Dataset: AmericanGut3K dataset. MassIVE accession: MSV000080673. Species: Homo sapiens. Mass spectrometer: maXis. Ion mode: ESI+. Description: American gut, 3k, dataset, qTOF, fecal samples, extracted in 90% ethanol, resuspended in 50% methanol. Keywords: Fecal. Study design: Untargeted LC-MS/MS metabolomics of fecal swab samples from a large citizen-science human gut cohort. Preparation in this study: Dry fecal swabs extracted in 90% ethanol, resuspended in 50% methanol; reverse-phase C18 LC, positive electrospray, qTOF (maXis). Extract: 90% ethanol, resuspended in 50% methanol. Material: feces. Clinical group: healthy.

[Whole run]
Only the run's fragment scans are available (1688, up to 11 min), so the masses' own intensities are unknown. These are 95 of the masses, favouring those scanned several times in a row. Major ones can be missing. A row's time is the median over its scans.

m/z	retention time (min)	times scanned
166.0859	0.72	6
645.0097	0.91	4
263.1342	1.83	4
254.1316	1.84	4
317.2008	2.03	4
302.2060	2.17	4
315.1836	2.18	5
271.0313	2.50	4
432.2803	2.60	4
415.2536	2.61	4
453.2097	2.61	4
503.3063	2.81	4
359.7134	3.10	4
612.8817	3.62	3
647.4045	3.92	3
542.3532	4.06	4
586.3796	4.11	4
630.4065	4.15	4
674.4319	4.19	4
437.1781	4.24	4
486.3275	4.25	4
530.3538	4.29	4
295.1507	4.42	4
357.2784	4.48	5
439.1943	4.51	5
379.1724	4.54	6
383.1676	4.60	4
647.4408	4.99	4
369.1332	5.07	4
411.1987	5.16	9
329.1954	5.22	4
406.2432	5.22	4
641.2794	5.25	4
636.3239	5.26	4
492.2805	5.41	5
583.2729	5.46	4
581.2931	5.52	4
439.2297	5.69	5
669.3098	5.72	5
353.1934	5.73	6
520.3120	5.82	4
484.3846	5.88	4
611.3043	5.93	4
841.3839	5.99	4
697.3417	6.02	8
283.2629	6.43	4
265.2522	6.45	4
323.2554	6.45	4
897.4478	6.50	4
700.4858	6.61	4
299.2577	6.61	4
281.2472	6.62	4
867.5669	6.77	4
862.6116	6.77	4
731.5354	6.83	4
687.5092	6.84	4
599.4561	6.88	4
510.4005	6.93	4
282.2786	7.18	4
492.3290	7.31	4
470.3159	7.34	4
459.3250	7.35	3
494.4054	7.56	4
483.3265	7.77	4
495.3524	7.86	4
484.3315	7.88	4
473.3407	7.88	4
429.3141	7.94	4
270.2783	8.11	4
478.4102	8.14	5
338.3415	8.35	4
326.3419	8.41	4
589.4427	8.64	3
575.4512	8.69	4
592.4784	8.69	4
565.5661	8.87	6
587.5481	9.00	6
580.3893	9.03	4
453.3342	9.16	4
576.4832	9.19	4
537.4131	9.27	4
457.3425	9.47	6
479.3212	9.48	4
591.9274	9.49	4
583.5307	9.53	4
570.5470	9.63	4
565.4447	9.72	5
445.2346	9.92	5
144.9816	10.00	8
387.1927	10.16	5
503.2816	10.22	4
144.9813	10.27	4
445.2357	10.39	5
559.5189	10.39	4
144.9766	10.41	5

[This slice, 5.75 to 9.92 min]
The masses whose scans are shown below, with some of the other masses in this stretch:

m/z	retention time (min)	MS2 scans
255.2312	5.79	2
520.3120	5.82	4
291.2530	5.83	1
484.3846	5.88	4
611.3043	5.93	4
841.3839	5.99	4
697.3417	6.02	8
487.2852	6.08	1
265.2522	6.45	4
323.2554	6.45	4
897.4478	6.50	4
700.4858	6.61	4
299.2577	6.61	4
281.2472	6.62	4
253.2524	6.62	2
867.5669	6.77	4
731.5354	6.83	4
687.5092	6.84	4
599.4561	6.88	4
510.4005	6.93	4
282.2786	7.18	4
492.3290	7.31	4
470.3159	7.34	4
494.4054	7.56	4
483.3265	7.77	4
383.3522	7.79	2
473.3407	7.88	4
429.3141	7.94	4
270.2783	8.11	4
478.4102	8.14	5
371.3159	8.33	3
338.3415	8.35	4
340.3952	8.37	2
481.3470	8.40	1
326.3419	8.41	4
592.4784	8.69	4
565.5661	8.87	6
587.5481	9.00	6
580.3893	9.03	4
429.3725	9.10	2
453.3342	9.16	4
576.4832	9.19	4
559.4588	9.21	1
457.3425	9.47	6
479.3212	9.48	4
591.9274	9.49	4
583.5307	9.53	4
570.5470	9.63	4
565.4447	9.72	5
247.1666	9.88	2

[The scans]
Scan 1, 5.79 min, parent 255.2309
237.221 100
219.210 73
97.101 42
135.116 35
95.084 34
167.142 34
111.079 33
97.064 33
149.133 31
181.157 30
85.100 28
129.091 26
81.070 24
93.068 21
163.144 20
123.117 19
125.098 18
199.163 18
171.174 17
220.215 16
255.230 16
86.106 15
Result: Assigned ions: 237.221 C16H29O+, 219.210 C16H27+, 135.116 C10H15+, 97.101 C7H13+. Ion formula C16H31O2+; adduct and structure open. Estimated probability 1.00.

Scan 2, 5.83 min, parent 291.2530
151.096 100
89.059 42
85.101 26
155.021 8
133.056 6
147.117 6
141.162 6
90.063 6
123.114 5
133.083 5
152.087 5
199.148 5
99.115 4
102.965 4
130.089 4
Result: Fragment formulas: 151.096 C6H15O4+, 147.117 C11H15+, 141.162 C10H21+, 85.101 C6H13+. C16H35O4+; most likely C16H34O4 as [M+H]+. No structure assigned. Estimated probability 0.94. Likely class: Organooxygen compounds.

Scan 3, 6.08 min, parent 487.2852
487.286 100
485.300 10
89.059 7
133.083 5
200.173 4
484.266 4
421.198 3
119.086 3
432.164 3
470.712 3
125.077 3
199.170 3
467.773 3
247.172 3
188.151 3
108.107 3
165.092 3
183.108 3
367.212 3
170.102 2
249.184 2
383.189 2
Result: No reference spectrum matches. No formula scored well. By mass alone: 119.086 C9H11+, 89.059 C4H9O2+.

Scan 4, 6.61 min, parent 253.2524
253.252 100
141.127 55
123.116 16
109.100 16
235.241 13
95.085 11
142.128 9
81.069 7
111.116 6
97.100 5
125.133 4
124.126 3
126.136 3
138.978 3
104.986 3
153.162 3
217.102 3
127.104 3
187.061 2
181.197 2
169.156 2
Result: Ion formula C17H33O+; adduct and structure open. Estimated probability 1.00.

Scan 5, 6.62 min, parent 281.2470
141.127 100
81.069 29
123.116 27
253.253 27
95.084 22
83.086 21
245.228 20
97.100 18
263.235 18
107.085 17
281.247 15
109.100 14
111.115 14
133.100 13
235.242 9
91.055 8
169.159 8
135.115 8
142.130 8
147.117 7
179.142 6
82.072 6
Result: Ion formula C18H33O2+; adduct and structure open. Estimated probability 1.00.

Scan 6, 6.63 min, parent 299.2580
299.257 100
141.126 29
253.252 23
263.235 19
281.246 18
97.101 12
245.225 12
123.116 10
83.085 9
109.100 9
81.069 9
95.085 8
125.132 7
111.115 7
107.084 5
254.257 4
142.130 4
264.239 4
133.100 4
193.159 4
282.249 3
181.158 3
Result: Fragment formulas: 253.252 C17H33O+, 141.126 C9H17O+. Ion formula C18H35O3+; adduct and structure open. Estimated probability 1.00. Likely class: Fatty Acyls.

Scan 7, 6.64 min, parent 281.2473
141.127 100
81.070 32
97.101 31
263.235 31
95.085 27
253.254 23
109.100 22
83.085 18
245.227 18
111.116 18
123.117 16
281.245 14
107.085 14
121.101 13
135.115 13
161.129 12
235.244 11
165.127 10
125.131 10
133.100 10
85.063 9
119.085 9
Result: Ion formula C18H33O2+; adduct and structure open. Estimated probability 1.00.

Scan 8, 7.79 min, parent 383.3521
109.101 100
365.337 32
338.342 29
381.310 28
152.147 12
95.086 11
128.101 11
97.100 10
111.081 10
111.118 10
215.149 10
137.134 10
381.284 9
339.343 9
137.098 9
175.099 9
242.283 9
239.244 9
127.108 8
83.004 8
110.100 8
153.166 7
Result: Ion formula C24H47O3+; adduct and structure open. Estimated probability 0.98.

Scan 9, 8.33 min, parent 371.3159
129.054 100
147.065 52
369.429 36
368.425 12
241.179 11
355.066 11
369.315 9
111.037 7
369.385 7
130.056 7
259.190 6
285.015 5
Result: Fragment formulas: 241.179 C14H25O3+, 147.065 C6H11O4+, 129.054 C6H9O3+. C22H43O4+; most likely C22H42O4 as [M+H]+. No structure assigned. Estimated probability 0.95. Likely class: Fatty Acyls.

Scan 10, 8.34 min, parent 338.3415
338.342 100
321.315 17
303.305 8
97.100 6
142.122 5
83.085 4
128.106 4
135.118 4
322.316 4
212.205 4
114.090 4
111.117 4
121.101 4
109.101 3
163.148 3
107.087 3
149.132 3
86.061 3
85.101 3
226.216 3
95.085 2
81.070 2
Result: Assigned ions: 321.315 C22H41O+, 303.305 C22H39+. C22H44NO+; most likely C22H43NO as [M+H]+. No structure assigned. Estimated probability 0.97. Likely class: Fatty Acyls.

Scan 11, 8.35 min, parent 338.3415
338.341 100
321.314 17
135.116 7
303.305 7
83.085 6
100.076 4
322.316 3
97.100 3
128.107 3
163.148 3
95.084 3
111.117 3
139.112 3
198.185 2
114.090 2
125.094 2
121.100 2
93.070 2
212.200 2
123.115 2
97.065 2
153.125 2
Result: C22H44NO+; most likely C22H43NO as [M+H]+. No structure assigned. Estimated probability 0.96. Likely class: Fatty Acyls.

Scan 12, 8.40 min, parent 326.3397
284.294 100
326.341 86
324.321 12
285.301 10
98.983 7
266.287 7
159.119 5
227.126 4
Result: C21H44NO+; most likely C21H43NO as [M+H]+. No structure assigned. Estimated probability 0.96. Likely class: Fatty Acyls.
Ranked candidates for C21H43NO [M+H]+:
  N-propan-2-yloctadecanamide, CCCCCCCCCCCCCCCCCC(=O)NC(C)C, p=0.33
  16-methyl-N-propan-2-ylheptadecanamide, CC(C)CCCCCCCCCCCCCCC(=O)NC(C)C, p=0.03
  something else, p=0.64

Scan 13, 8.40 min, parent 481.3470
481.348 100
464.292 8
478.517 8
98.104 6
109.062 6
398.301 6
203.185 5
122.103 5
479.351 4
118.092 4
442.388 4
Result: Best ion formula, uncertain: C26H50NaO6+. Another ion of the same compound would help confirm this.

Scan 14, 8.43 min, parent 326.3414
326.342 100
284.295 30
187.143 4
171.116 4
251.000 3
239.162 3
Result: Ion formula C21H44NO+; adduct and structure open. Estimated probability 0.99.
Ranked candidates for C21H43NO [M+H]+:
  N-propan-2-yloctadecanamide, CCCCCCCCCCCCCCCCCC(=O)NC(C)C, p=0.15
  16-methyl-N-propan-2-ylheptadecanamide, CC(C)CCCCCCCCCCCCCCC(=O)NC(C)C, p=0.04
  something else, p=0.81

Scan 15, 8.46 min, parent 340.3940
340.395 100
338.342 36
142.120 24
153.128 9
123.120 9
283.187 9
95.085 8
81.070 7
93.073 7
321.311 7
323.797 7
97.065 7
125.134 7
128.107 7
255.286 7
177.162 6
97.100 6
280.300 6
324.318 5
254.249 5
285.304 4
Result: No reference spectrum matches. No formula scored well. By mass alone: 97.065 C6H9O+, 95.085 C7H11+, 81.070 C6H9+.

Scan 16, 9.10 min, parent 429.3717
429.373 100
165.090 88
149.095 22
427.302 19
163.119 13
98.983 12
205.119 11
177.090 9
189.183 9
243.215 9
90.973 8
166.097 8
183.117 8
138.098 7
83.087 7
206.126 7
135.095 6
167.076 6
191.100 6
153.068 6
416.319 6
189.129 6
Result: Ion formula C29H49O2+; adduct and structure open. Estimated probability 0.97.

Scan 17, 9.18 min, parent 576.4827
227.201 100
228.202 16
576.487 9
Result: Ion formula C32H66NO7+; adduct and structure open. Another ion of the same compound would help confirm this. Estimated probability 0.94.

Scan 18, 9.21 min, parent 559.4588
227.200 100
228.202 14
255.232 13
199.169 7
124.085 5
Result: Tentatively CCCCCCCCCCCC(=O)OCCOCCOCCOCCOC(=O)CCCCCCCCCCC or a related isomer (C32H62O7, [M+H]+). Estimated probability 0.68.

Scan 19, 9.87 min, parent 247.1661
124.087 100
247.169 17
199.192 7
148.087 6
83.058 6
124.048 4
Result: Ion formula C12H19N6+; adduct and structure open. Estimated probability 0.99.

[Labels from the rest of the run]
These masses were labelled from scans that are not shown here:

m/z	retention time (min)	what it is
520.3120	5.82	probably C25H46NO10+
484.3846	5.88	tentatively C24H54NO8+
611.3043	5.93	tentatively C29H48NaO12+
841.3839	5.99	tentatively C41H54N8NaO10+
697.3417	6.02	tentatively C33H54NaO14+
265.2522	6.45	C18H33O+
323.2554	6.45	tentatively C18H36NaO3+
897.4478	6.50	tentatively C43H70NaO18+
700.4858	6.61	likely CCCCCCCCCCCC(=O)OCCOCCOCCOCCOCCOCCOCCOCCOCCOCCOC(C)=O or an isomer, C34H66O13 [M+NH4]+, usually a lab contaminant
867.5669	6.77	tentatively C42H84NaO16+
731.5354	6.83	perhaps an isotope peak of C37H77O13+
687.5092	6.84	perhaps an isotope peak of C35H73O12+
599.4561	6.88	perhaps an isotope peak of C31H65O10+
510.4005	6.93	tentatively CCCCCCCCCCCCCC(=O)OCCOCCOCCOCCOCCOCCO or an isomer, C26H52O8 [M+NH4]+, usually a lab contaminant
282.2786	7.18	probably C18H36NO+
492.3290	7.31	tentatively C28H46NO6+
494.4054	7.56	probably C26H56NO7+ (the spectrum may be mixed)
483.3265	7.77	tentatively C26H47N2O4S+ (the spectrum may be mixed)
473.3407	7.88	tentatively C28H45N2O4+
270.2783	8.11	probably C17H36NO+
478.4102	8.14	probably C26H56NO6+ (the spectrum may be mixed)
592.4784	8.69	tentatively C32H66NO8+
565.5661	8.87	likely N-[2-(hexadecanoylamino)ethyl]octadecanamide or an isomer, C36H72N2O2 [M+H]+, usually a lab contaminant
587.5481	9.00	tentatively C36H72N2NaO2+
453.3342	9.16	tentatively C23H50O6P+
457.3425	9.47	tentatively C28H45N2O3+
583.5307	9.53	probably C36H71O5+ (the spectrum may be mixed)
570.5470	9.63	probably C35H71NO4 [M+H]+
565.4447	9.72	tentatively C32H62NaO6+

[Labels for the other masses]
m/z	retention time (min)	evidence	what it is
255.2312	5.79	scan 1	C16H31O2+
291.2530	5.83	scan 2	probably C16H34O4 [M+H]+
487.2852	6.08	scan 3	not assigned
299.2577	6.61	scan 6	C18H35O3+
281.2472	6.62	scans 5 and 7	C18H33O2+
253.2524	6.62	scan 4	C17H33O+
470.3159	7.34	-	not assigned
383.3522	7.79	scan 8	C24H47O3+
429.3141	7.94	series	likely a PEG-type polymer or detergent, one of a series with steps of C2H4O
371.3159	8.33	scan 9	probably C22H42O4 [M+H]+
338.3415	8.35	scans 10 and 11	probably C22H43NO [M+H]+
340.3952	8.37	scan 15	not assigned
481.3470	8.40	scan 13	tentatively C26H50NaO6+
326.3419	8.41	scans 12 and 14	probably C21H43NO [M+H]+
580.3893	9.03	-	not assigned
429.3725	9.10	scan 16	C29H49O2+
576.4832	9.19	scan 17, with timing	probably [M+NH4]+ of the molecule that gives 559.4588 (C32H62O7), usually a lab contaminant
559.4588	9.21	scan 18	tentatively CCCCCCCCCCCC(=O)OCCOCCOCCOCCOC(=O)CCCCCCCCCCC or an isomer, C32H62O7 [M+H]+, usually a lab contaminant
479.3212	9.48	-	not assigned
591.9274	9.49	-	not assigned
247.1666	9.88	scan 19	C12H19N6+

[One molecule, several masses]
- At 9.21 min, 2 masses probably come from one molecule, tentatively CCCCCCCCCCCC(=O)OCCOCCOCCOCCOC(=O)CCCCCCCCCCC or an isomer (C32H62O7), usually a lab contaminant: 559.4588 [M+H]+ and 576.4832 [M+NH4]+.